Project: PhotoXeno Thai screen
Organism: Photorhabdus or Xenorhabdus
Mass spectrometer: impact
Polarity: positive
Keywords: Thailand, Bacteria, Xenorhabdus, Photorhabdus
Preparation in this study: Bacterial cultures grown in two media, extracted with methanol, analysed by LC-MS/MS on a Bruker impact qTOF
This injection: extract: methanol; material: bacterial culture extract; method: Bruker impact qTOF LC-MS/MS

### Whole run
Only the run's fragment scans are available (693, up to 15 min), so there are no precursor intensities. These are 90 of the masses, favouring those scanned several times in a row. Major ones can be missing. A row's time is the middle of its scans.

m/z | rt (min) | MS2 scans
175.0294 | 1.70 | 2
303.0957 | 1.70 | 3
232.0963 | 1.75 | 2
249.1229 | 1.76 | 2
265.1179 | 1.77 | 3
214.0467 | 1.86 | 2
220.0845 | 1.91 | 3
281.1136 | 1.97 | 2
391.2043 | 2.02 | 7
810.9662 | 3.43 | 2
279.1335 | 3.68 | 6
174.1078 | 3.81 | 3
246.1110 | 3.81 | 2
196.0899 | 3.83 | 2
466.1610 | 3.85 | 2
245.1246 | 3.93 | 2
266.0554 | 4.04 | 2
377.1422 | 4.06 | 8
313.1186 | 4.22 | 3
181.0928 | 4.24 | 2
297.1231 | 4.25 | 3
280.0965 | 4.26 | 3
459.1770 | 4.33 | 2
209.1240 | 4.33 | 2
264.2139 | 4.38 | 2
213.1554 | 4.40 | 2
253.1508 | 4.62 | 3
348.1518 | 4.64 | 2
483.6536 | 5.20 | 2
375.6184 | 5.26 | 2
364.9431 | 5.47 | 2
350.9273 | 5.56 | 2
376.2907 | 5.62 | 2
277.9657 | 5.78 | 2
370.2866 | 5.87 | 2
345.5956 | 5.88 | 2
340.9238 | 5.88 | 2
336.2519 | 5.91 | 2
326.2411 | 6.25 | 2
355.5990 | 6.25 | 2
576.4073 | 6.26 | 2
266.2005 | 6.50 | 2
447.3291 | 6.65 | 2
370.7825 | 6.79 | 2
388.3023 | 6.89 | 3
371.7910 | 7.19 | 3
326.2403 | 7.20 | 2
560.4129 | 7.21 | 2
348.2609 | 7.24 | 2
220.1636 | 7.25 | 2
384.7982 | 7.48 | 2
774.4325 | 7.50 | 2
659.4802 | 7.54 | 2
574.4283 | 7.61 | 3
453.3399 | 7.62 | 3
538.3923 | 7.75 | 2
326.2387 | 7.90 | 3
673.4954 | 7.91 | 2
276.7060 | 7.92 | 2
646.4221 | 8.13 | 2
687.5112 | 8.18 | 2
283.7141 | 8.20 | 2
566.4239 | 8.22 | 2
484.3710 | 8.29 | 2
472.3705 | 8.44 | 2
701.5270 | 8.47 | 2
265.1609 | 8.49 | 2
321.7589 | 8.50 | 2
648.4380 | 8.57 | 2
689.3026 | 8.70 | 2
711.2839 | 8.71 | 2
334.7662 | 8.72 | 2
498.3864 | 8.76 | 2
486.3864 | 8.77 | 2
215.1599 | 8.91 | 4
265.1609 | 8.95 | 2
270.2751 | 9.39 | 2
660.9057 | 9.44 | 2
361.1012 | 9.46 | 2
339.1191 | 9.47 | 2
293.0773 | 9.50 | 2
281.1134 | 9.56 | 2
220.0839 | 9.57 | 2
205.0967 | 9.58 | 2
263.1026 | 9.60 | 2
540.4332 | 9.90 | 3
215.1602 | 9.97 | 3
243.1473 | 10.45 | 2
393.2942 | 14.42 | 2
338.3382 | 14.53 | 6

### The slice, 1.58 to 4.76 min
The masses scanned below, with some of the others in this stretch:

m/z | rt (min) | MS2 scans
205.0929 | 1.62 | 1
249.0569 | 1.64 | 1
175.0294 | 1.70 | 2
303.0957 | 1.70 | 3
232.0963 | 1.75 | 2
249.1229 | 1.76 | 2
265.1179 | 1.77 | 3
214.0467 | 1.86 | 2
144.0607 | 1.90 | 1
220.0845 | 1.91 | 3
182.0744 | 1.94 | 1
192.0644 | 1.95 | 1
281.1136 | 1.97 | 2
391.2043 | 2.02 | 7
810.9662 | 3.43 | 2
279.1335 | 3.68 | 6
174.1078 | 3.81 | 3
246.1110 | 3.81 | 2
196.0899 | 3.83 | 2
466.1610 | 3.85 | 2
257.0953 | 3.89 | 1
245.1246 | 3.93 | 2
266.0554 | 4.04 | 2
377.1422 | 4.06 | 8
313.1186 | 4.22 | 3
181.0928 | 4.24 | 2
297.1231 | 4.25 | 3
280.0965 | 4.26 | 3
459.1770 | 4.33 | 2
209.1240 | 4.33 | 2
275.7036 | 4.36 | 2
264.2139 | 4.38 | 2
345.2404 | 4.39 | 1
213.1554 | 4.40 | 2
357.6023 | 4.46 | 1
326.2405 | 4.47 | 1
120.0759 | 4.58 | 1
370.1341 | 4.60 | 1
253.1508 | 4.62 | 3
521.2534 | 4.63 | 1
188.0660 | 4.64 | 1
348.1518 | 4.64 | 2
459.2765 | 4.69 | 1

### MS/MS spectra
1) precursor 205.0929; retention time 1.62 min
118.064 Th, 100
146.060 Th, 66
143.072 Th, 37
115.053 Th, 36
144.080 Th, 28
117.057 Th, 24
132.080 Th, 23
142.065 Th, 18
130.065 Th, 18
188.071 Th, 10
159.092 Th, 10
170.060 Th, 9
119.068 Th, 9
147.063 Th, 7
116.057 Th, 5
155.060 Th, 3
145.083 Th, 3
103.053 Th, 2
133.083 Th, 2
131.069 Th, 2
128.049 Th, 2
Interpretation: Likely Tryptophan, NC(Cc1c[nH]c2ccccc12)C(=O)O (C11H12N2O2, [M+H]+). Likely class: Indoles and derivatives.
Possible structures for C11H12N2O2 [M+H]+ (probability):
  72% Tryptophan, NC(Cc1c[nH]c2ccccc12)C(=O)O
  28% something else
Fragment ions:
  115.053 C9H7+ (C2H6N2O2 lost)
  118.064 C8H8N+ (C3H5NO2 lost)
  130.065 C9H8N+ indolylmethyl (quinolinium)
  132.080 C9H10N+ (C2H3NO2 lost)
  142.065 C10H8N+ (CH5NO2 lost)
  144.080 C10H10N+ (CH3NO2 lost)
  146.060 C9H8NO+ (C2H5NO lost)
  159.092 C10H11N2+ tryptophan immonium
  170.060 C11H8NO+ (H2O + NH3 lost)
  188.071 C11H10NO2+ (NH3 lost)

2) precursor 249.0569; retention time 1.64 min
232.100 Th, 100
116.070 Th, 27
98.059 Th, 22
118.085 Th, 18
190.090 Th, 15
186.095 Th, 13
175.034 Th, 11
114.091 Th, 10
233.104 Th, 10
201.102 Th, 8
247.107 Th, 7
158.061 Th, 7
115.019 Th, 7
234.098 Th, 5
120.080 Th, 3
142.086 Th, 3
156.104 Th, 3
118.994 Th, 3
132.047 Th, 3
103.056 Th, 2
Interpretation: Comes out with scan 1, and together they fit one molecule, C11H12N2O2, as [M+H]+ there and [M+2Na-H]+ here. Without that clue: Formula: undetermined. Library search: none.

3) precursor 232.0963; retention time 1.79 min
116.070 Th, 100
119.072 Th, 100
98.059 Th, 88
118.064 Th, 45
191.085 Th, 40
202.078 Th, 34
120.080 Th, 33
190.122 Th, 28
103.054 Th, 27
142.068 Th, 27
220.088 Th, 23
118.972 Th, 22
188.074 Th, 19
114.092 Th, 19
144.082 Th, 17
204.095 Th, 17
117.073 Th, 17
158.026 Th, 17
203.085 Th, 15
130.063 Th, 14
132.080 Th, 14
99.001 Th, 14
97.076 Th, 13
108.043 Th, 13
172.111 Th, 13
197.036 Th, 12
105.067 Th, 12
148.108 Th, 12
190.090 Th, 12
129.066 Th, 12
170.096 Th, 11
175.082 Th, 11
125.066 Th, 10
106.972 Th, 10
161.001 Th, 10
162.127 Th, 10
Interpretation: Mass differences fit C5H7NO3 to 103.054. Formula candidates: C13H14NO3+, score 0.66; C10H18NO3S+, score 0.12. Top candidate: [M+H]+ of C13H13NO3. Under C13H14NO3+: fragments: 170.096 C12H12N+, 132.080 C9H10N+, 130.063 C9H8N+, 120.080 C8H10N+, 118.064 C8H8N+, 116.070 C5H10NO2+, 108.043 C6H6NO+, 103.054 C8H7+, 98.059 C5H8NO+. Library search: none.

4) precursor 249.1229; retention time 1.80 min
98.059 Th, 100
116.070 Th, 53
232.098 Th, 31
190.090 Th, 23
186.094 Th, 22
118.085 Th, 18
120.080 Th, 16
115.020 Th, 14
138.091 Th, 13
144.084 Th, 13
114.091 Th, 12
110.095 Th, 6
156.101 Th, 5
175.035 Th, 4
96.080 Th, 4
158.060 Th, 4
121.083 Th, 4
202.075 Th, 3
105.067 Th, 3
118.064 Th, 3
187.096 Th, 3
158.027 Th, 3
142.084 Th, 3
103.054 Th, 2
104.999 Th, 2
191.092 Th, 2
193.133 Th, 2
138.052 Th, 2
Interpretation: Best ion formula, uncertain: C13H17N2O3+. This scan alone may not settle the call.
Fragment ions:
  96.080 C6H10N+ (C7H7NO3 lost)
  98.059 C5H8NO+ (C8H9NO2 lost)
  110.095 C7H12N+ (C6H5NO3 lost)
  114.091 C6H12NO+ (C7H5NO2 lost)
  116.070 C5H10NO2+ (C8H7NO lost)
  118.085 C5H12NO2+ (C8H5NO lost)
  120.080 C8H10N+ (C5H7NO3 lost)
  138.091 C8H12NO+ (C5H5NO2 lost)
  156.101 C8H14NO2+ (C5H3NO lost)

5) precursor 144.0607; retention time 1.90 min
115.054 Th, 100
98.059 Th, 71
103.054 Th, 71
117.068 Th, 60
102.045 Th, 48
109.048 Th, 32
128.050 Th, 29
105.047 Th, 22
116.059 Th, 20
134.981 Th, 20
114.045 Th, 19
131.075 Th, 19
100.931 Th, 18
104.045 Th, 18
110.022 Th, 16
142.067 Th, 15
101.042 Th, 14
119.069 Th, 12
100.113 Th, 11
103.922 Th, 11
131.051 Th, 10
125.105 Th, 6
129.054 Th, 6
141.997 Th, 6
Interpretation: Formula: undetermined. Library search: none.

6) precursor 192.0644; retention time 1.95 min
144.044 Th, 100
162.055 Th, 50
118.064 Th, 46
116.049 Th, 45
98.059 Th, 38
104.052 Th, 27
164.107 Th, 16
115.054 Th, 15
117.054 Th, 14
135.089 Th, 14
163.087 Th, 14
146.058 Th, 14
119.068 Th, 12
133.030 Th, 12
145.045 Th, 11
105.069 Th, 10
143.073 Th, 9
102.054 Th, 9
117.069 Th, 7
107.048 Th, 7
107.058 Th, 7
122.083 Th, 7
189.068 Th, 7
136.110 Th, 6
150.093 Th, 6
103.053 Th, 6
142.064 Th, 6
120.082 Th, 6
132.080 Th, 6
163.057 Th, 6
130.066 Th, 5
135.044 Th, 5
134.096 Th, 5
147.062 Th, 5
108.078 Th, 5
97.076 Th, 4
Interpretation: Likely formula C10H9NO3 ([M+H]+, ion C10H10NO3+).
Fragment ions:
  103.053 C8H7+ (C2H3NO3 lost)
  105.069 C8H9+ (C2HNO3 lost)
  107.048 C7H7O+ (C3H3NO2 lost)
  115.054 C9H7+ (CH3NO3 lost)
  116.049 C8H6N+ (C2H4O3 lost)
  117.069 C9H9+ (CHNO3 lost)
  118.064 C8H8N+ (C2H2O3 lost)
  120.082 C8H10N+ (C2O3 lost)
  135.044 C8H7O2+ (C2H3NO lost)
  144.044 C9H6NO+ (CH4O2 lost)
  146.058 C9H8NO+ (CH2O2 lost)
  162.055 C9H8NO2+ (CH2O lost)

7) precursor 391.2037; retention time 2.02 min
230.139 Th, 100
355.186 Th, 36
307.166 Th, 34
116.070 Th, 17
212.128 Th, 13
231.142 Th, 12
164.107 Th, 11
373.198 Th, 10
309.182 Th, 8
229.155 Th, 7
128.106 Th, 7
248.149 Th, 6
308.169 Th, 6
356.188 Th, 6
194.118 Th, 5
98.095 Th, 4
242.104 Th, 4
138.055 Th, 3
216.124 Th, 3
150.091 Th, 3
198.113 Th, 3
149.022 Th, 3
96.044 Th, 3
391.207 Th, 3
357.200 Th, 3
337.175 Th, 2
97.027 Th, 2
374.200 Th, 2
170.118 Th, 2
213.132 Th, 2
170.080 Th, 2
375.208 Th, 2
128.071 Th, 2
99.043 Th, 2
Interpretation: Likely formula C17H30N2O8 ([M+H]+, ion C17H31N2O8+). Likely class: Carboxylic acids and derivatives.
Possible structures for C17H30N2O8 [M+H]+ (probability):
  17% CC(C)CC(NCC(=O)C(O)C(O)C(O)CO)C(=O)N1CCCC1C(=O)O (in silico)
  3% CCC(C)C(NCC(=O)C(O)C(O)C(O)CO)C(=O)N1CCCC1C(=O)O (in silico)
  80% something else
Fragment ions:
  98.095 C6H12N+
  116.070 C5H10NO2+
  128.106 C7H14NO+
  164.107 C10H14NO+
  194.118 C11H16NO2+ (C6H15NO6 lost)
  212.128 C11H18NO3+ (C6H13NO5 lost)
  229.155 C11H21N2O3+ (C6H10O5 lost)
  230.139 C11H20NO4+ (C6H11NO4 lost)
  248.149 C11H22NO5+ (C6H9NO3 lost)
  307.166 C16H23N2O4+
  309.182 C16H25N2O4+
  355.186 C17H27N2O6+ (2 H2O lost)
  373.198 C17H29N2O7+ (H2O lost)
  391.207 precursor

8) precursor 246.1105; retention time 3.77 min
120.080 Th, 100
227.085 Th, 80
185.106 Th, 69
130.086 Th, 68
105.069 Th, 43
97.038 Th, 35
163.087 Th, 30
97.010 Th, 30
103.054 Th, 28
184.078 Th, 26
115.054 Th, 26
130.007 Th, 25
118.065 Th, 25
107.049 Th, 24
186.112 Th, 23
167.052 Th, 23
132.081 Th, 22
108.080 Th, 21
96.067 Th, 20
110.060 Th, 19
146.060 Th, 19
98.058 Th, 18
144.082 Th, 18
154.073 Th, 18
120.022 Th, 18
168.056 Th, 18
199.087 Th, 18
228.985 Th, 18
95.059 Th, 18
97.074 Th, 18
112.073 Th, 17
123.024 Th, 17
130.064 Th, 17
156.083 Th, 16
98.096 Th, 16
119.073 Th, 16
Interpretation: Best ion formula, uncertain: C14H16NO3+.

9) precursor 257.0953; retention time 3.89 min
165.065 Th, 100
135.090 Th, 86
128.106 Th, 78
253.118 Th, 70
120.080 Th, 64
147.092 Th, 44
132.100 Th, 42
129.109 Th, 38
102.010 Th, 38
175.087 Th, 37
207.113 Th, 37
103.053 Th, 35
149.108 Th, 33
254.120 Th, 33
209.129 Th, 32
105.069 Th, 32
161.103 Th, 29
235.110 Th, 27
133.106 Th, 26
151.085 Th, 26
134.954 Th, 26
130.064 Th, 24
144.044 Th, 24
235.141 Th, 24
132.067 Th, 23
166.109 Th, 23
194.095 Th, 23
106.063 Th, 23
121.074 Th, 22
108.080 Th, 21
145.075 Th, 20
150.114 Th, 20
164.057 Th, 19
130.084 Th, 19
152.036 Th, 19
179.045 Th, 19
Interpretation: Formula candidates: C11H17N2O3S+, score 0.09. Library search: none.

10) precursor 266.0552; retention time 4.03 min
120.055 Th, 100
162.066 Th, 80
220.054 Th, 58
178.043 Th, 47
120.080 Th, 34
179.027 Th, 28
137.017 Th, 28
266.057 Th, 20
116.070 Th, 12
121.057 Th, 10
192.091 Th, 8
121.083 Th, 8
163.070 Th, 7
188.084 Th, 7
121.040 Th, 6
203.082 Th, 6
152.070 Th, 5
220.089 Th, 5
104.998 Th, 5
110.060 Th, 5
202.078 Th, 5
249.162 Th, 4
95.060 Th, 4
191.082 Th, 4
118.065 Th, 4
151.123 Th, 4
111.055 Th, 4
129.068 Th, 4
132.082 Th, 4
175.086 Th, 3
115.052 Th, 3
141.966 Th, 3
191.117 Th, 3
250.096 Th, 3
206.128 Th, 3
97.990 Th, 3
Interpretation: By mass alone: 116.070 C5H10NO2+. Formula candidates: C11H12N3O3S+, score 0.09. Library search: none.

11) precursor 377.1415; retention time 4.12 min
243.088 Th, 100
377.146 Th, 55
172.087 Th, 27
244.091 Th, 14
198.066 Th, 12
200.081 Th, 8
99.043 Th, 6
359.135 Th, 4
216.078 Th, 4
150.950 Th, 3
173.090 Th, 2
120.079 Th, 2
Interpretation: Best structure, with high confidence: Riboflavin, Cc1cc2nc3c(=O)[nH]c(=O)nc-3n(CC(O)C(O)C(O)CO)c2cc1C (C17H20N4O6, [M+H]+). Likely class: Pteridines and derivatives.
Possible structures for C17H20N4O6 [M+H]+ (probability):
  94% Riboflavin, Cc1cc2nc3c(=O)[nH]c(=O)nc-3n(CC(O)C(O)C(O)CO)c2cc1C
  6% something else
Fragment ions:
  99.043 C5H7O2+
  172.087 C10H10N3+
  198.066 C11H8N3O+ (C6H13NO5 lost)
  200.081 C11H10N3O+ (C6H11NO5 lost)
  359.135 C17H19N4O5+ (H2O lost)
  377.146 precursor

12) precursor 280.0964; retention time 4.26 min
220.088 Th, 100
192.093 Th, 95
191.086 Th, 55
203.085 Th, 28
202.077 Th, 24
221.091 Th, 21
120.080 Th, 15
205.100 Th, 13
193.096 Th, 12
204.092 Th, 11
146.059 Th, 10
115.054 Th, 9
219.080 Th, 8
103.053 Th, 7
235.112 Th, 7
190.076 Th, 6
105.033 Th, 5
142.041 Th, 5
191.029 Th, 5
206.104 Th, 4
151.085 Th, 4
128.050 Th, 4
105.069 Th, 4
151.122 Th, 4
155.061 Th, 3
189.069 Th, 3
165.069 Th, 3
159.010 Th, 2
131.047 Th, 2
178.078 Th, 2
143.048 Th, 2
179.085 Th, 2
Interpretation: Reads as calcium adduct ion (CaC13H20O4+).

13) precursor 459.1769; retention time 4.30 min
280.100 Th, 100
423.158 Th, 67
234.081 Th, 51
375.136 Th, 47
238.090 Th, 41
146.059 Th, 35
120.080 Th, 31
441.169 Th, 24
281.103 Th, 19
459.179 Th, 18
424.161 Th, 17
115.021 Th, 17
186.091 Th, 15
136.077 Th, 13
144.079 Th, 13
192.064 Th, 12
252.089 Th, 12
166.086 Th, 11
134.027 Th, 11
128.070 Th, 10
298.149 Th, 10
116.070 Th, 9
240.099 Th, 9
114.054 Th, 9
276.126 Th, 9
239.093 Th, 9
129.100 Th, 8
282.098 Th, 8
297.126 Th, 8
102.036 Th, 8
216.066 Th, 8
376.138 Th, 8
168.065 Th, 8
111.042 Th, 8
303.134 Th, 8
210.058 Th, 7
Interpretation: Mass differences fit H2O to 441.169, 2 H2O to 423.158. By mass alone: 116.070 C5H10NO2+. Formula candidates: C20H31N2O8S+, score 0.10. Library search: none.

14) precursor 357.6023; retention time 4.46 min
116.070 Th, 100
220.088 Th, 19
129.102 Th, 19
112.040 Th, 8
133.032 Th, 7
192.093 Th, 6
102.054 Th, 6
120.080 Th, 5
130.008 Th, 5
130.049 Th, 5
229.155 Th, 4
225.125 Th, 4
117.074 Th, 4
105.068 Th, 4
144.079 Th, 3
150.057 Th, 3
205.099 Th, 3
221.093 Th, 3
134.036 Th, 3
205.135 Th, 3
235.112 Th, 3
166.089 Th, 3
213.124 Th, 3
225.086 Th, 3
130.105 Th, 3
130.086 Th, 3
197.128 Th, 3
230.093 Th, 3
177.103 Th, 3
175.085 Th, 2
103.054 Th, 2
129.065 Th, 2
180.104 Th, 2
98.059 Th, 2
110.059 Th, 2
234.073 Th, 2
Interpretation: By mass alone: 116.070 C5H10NO2+, 112.040 C5H6NO2+, 102.054 C4H8NO2+. Formula: undetermined. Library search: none.

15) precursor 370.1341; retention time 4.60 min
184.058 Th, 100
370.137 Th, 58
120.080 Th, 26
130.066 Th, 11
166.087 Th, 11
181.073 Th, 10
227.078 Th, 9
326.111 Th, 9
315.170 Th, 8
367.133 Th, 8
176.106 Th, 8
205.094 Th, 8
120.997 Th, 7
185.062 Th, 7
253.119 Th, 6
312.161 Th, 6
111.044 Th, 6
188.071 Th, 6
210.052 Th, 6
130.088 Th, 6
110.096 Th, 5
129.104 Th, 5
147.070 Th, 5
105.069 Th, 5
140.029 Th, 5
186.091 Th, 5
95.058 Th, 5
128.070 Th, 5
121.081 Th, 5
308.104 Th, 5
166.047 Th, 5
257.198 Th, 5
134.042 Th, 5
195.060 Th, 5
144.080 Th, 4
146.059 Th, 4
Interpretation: Likely formula C17H21N3O5 ([M+Na]+, ion C17H21N3NaO5+). Likely class: Carboxylic acids and derivatives. This ion alone may not settle the call.
Fragment ions:
  105.069 C8H9+
  110.096 C7H12N+
  111.044 C6H7O2+
  120.080 C8H10N+
  128.070 C6H10NO2+
  130.066 C9H8N+
  144.080 C10H10N+
  146.059 C9H8NO+
  166.087 C9H12NO2+
  176.106 C11H14NO+ (C6H7N2NaO4 lost)
  186.091 C12H12NO+ (C5H9N2NaO4 lost)
  188.071 C11H10NO2+ (C6H11N2NaO3 lost)
  370.137 precursor

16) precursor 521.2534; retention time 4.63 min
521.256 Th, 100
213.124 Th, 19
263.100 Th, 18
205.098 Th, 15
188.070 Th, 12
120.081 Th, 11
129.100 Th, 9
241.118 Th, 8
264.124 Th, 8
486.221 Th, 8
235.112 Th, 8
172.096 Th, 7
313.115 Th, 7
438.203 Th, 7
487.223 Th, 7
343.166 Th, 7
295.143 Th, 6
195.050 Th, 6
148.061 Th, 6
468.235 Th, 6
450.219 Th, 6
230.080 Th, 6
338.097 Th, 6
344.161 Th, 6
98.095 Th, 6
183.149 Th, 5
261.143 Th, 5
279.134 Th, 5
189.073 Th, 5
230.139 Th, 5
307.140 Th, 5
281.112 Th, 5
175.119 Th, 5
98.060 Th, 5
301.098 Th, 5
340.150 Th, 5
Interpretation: By mass alone: 98.095 C6H12N+. Formula: undetermined. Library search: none.

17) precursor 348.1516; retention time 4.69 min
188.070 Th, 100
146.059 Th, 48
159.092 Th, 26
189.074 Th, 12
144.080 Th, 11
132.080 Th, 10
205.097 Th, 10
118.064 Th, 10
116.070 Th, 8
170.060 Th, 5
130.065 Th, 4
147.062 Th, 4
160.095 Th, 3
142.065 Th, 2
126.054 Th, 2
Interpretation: Comes out with scan 15, and together they fit one molecule, C17H21N3O5, as [M+Na]+ there and [M+H]+ here. That would make the ion C17H22N3O5+.
Fragment ions:
  116.070 C5H10NO2+
  118.064 C8H8N+
  130.065 C9H8N+
  132.080 C9H10N+
  144.080 C10H10N+
  146.059 C9H8NO+
  159.092 C10H11N2+ (C7H11NO5 lost)
  170.060 C11H8NO+ (C6H14N2O4 lost)
  188.070 C11H10NO2+ (C6H12N2O3 lost)
  205.097 C11H13N2O2+ (C6H9NO3 lost)

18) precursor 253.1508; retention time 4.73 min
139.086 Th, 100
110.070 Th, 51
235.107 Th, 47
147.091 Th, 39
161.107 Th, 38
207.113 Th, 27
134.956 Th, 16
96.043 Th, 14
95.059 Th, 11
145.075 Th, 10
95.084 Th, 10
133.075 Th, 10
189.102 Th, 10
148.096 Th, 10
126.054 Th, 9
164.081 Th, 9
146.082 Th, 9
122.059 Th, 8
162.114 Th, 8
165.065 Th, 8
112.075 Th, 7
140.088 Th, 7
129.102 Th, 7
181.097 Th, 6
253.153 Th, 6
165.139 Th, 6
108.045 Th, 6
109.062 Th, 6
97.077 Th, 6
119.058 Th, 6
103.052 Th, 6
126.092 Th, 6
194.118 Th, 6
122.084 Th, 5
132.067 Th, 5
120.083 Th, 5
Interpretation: By mass alone: 165.139 C10H17N2+, 97.077 C5H9N2+. Formula: undetermined. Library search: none.

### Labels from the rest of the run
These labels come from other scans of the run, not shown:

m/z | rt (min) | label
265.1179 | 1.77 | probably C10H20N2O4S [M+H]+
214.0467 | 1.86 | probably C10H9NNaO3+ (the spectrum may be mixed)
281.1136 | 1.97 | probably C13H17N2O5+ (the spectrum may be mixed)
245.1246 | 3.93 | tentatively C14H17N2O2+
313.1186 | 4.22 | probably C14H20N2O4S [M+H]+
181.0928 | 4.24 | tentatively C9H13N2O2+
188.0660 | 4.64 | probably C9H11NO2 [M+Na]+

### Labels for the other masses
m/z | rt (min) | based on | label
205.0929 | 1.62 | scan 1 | likely Tryptophan, C11H12N2O2 [M+H]+
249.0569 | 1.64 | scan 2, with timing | probably [M+2Na-H]+ of the molecule that gives 205.0929 (likely Tryptophan)
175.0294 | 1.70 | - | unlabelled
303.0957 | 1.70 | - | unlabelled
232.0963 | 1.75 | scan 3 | unlabelled
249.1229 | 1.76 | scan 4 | tentatively C13H17N2O3+
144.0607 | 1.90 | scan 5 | unlabelled
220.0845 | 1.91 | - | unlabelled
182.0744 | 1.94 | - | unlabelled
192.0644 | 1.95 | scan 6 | probably C10H9NO3 [M+H]+
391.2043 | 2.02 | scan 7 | probably C17H30N2O8 [M+H]+
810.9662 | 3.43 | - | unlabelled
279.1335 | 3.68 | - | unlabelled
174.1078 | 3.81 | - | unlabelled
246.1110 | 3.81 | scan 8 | tentatively C14H16NO3+
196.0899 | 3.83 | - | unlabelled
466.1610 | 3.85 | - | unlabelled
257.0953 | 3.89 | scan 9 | unlabelled
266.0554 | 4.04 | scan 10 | unlabelled
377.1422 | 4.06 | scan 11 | Riboflavin, C17H20N4O6 [M+H]+
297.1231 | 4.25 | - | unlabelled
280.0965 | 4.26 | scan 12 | probably a calcium adduct ion
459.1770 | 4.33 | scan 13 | unlabelled
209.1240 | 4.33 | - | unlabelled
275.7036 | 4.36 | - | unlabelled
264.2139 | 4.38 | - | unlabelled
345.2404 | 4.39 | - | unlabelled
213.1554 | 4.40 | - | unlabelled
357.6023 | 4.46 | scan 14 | unlabelled
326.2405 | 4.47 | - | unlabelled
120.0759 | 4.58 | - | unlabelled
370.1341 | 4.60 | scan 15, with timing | probably [M+Na]+ of the molecule that gives 348.1518 (C17H21N3O5)
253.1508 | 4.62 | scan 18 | unlabelled
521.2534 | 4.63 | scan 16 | unlabelled
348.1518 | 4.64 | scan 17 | probably C17H21N3O5 [M+H]+
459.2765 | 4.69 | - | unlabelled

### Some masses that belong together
- At 1.62 min, 2 masses probably come from one molecule, likely Tryptophan (C11H12N2O2): 205.0929 [M+H]+ and 249.0569 [M+2Na-H]+.
- At 4.64 min, 2 masses probably come from one molecule, C17H21N3O5: 348.1518 [M+H]+ and 370.1341 [M+Na]+.